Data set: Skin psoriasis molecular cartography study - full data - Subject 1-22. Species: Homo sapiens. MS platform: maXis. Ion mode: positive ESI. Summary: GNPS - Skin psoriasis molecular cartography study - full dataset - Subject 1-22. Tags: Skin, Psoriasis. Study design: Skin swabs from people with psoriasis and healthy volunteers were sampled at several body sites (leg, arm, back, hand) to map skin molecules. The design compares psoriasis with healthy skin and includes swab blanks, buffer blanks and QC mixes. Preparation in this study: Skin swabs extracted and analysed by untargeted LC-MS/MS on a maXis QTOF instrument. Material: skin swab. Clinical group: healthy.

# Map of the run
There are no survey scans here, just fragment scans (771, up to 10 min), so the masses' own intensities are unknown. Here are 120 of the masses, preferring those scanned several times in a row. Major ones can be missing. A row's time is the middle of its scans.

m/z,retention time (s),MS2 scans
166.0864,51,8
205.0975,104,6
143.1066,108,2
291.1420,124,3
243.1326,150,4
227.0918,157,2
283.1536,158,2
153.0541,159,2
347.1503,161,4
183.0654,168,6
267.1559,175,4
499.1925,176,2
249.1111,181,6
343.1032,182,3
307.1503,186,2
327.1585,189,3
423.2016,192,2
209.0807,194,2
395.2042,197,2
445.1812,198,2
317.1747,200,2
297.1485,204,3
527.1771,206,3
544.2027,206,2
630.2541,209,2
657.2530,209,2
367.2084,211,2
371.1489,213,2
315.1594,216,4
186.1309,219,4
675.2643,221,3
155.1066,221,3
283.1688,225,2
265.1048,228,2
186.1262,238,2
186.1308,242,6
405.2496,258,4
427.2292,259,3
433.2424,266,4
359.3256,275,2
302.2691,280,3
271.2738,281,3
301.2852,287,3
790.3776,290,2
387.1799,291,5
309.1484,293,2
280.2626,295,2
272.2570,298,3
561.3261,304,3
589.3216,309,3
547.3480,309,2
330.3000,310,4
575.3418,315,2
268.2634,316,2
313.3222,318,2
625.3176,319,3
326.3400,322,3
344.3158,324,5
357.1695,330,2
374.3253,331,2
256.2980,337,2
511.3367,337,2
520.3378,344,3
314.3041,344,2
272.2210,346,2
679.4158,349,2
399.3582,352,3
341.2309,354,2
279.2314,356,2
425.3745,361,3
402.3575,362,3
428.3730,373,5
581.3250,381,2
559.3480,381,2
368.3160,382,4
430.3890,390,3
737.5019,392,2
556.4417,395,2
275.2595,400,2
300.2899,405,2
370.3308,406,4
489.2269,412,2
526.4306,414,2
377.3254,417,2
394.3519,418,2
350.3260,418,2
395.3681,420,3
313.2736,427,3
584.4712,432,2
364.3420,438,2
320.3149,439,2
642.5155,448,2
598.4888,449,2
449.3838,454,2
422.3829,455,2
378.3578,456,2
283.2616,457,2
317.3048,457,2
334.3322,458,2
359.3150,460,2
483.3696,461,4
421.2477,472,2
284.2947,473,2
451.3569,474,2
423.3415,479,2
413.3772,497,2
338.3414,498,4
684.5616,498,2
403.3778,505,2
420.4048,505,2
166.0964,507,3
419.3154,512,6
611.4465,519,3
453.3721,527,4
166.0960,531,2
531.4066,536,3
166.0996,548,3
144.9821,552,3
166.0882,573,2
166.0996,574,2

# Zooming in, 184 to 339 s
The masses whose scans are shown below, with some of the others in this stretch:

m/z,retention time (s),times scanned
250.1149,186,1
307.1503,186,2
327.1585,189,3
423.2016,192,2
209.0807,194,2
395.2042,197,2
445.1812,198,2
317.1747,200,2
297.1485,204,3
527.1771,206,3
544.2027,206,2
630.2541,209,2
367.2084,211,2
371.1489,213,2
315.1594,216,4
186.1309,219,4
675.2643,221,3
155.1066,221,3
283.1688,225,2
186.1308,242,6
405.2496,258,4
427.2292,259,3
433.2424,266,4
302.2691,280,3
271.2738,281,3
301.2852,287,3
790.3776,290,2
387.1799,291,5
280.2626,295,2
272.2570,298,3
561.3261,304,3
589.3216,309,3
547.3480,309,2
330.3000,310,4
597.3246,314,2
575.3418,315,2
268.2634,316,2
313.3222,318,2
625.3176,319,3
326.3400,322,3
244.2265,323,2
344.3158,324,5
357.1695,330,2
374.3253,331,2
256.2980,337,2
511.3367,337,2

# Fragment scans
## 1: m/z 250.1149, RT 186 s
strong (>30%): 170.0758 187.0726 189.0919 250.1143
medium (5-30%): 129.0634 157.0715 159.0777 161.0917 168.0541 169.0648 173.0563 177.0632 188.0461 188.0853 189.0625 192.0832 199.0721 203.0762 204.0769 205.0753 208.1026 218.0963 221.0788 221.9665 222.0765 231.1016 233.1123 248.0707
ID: Best ion formula, uncertain: C14H17O4+. The selected precursor is its M+1 isotope peak.

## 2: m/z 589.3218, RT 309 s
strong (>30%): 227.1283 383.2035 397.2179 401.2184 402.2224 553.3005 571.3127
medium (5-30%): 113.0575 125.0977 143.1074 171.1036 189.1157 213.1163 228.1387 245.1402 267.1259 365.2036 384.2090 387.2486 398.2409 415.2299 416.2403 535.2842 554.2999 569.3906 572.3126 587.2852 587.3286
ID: Best ion formula, uncertain: C29H49O12+.
Peak formulas, by exact mass: 143.1074 C8H15O2+; 227.1283 C12H19O4+; 383.2035 C20H31O7+; 401.2184 C20H33O8+; 415.2299 C21H35O8+; 553.3005 C29H45O10+; 571.3127 C29H47O11+

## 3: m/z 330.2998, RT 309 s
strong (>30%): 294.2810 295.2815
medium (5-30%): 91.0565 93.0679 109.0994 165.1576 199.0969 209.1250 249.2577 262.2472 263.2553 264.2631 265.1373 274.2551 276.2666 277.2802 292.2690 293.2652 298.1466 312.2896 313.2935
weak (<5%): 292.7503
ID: The ion is C19H40NO3+. A better scan would help confirm this. Much of the strong signal is not assigned to this ion.

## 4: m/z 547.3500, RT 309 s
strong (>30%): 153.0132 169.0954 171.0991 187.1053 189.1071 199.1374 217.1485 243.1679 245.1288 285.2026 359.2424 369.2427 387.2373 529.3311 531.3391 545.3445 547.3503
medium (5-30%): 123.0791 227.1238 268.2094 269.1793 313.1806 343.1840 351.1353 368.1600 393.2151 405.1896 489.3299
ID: Best ion formula, uncertain: C28H51O10+. A better scan would help confirm this. Much of the strong signal is not assigned to this ion.

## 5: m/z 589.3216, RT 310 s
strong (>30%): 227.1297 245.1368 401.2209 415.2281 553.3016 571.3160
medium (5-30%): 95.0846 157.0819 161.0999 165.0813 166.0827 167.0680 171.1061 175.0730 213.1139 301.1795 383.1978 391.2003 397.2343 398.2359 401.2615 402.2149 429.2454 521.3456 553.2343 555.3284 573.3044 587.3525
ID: The ion is C29H49O12+. A better scan would help confirm this.

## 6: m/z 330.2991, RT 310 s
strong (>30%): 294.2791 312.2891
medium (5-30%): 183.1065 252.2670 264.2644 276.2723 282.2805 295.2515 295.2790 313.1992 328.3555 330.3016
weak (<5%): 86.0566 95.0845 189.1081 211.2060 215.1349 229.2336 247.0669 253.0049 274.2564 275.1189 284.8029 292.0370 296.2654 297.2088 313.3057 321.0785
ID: The ion is C19H40NO3+. A better scan would help confirm this.
Peak formulas, by exact mass: 252.2670 C17H34N+; 282.2805 C18H36NO+; 294.2791 C19H36NO+; 312.2891 C19H38NO2+; 330.3016 precursor

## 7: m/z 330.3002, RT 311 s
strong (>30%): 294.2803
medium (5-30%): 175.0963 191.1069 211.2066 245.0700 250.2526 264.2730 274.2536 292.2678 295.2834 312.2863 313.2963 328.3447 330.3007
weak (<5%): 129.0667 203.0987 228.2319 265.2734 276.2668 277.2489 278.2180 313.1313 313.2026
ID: The ion is C19H40NO3+. A better scan would help confirm this.
Peak formulas, by exact mass: 211.2066 C14H27O+; 250.2526 C17H32N+; 294.2803 C19H36NO+; 330.3007 precursor

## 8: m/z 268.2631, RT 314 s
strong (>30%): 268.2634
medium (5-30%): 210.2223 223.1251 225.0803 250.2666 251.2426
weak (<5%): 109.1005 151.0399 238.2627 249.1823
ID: The ion is C17H34NO+. A better scan would help confirm this.

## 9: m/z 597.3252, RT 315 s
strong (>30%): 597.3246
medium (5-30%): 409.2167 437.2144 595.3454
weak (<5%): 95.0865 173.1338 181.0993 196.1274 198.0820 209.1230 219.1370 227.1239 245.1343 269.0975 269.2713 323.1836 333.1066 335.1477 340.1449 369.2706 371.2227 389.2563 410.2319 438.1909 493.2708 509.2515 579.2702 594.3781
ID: C29H50NaO11+; most likely C29H50O11 as [M+Na]+. No structure assigned. A better scan would help confirm this.
Peak formulas, by exact mass: 95.0865 C7H11+; 227.1239 C10H20NaO4+; 245.1343 C10H22NaO5+; 335.1477 C16H24NaO6+; 409.2167 C20H34NaO7+; 410.2319 C22H34O7+•; 437.2144 C21H34NaO8+; 597.3246 precursor

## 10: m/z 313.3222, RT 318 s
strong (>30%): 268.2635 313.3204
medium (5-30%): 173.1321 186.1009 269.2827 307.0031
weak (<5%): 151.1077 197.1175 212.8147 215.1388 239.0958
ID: Best ion formula, uncertain: C19H41N2O+.
Peak formulas, by exact mass: 268.2635 C17H34NO+; 269.2827 C18H37O+; 313.3204 precursor
Structure candidates for C19H40N2O [M+H]+, most likely first: N-[3-(dimethylamino)propyl]tetradecanamide, CCCCCCCCCCCCCC(=O)NCCCN(C)C: 46%; other: 54%

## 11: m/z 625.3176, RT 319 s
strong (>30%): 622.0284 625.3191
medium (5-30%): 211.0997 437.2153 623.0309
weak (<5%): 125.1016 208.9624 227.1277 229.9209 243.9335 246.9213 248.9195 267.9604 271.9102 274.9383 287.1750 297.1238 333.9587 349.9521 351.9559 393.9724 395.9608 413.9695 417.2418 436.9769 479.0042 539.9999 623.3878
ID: Best ion formula, uncertain: C30H50NaO12+. A better scan would help confirm this.

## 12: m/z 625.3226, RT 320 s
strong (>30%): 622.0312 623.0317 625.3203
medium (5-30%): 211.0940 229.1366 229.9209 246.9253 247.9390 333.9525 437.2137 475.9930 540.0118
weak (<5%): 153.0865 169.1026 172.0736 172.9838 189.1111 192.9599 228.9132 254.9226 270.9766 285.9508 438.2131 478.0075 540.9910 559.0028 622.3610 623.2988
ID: Best ion formula, uncertain: C30H50NaO12+. A better scan would help confirm this. Much of the strong signal is not assigned to this ion.

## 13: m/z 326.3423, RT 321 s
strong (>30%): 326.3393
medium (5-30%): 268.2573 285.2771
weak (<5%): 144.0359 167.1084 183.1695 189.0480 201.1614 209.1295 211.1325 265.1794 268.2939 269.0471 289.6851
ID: Best ion formula, uncertain: C21H44NO+. A better scan would help confirm this.

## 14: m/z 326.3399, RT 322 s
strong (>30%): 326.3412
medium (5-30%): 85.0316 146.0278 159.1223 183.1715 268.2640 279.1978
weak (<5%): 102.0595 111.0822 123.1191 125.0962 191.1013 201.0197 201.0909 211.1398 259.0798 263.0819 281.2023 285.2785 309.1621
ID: Best ion formula, uncertain: C21H44NO+. A better scan would help confirm this.

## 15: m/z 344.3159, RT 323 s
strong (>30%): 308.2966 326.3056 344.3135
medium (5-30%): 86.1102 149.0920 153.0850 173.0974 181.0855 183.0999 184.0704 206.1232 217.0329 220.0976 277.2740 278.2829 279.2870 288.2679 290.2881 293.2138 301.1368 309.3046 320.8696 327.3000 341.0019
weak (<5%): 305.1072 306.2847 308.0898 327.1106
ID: C20H42NO3+; most likely C20H41NO3 as [M+H]+. No structure assigned.
Peak formulas, by exact mass: 278.2829 C19H36N+; 308.2966 C20H38NO+; 326.3056 C20H40NO2+; 344.3135 precursor

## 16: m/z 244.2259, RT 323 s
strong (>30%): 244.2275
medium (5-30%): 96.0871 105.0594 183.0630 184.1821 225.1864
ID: Best ion formula, uncertain: C14H30NO2+.

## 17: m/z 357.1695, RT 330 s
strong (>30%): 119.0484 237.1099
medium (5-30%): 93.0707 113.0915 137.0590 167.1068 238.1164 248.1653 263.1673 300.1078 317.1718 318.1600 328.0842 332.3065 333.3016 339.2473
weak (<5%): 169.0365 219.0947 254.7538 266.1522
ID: Best ion formula, uncertain: C21H25O5+. A better scan would help confirm this.
Peak formulas, by exact mass: 93.0707 C7H9+; 119.0484 C8H7O+; 137.0590 C8H9O2+; 167.1068 C10H15O2+

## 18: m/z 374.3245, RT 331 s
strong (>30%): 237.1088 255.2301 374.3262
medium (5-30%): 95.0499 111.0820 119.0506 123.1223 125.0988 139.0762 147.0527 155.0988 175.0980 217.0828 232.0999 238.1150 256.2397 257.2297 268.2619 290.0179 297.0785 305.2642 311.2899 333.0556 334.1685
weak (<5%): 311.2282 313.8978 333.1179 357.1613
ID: Best ion formula, uncertain: C21H44NO4+. A better scan would help confirm this.

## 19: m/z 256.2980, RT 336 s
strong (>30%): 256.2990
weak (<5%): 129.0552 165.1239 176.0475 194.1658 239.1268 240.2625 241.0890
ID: The ion is C17H38N+. A better scan would help confirm this.

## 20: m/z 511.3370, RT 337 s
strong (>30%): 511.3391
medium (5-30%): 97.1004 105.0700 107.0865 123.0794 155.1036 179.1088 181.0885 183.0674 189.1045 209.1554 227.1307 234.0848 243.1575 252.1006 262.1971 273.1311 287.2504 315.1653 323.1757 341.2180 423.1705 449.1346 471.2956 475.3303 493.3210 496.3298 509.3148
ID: By mass alone: 107.0865 C8H11+, 105.0700 C8H9+, 97.1004 C7H13+.

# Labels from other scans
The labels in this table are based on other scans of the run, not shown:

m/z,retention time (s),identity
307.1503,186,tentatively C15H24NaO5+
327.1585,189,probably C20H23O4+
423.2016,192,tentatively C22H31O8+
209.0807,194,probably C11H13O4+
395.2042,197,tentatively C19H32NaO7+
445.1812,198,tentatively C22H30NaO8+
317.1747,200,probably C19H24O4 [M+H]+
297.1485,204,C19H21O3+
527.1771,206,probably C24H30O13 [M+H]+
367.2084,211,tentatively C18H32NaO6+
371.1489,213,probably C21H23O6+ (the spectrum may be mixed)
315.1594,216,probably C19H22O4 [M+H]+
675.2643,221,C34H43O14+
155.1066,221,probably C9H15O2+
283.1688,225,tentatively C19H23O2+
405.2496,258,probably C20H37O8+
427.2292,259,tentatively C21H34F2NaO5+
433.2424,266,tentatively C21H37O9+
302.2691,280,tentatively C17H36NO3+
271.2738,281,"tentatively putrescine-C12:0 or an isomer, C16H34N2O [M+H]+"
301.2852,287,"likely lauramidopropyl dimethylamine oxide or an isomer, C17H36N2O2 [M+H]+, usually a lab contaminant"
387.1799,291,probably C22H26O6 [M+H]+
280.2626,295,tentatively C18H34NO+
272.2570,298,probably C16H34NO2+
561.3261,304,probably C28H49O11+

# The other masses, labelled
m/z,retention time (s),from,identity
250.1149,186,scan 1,perhaps an isotope peak of C14H17O4+
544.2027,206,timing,probably [M+NH4]+ of the molecule that gives 527.1771 (C24H30O13)
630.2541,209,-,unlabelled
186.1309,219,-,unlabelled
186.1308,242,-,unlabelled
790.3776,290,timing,probably [2M+NH4]+ of the molecule that gives 387.1799 (C22H26O6)
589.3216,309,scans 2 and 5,tentatively C29H49O12+
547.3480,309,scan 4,tentatively C28H51O10+ (the spectrum may be mixed)
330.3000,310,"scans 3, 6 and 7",probably C19H40NO3+ (the spectrum may be mixed)
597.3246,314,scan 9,probably C29H50O11 [M+Na]+
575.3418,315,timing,probably [M+H]+ of the molecule that gives 597.3246 (C29H50O11)
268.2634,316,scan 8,probably C17H34NO+
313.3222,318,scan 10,tentatively C19H41N2O+
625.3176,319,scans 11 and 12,tentatively C30H50NaO12+
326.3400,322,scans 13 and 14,tentatively C21H44NO+
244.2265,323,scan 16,tentatively C14H30NO2+
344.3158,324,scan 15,probably C20H41NO3 [M+H]+
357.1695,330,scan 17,tentatively C21H25O5+
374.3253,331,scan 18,tentatively C21H44NO4+
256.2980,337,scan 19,probably C17H38N+
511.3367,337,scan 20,unlabelled

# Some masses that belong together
- At 206 s, 2 masses probably come from one molecule, C24H30O13: 527.1771 [M+H]+ and 544.2027 [M+NH4]+.
- At 291 s, 2 masses probably come from one molecule, C22H26O6: 387.1799 [M+H]+ and 790.3776 [2M+NH4]+.
- At 314 s, 2 masses probably come from one molecule, C29H50O11: 597.3246 [M+Na]+ and 575.3418 [M+H]+.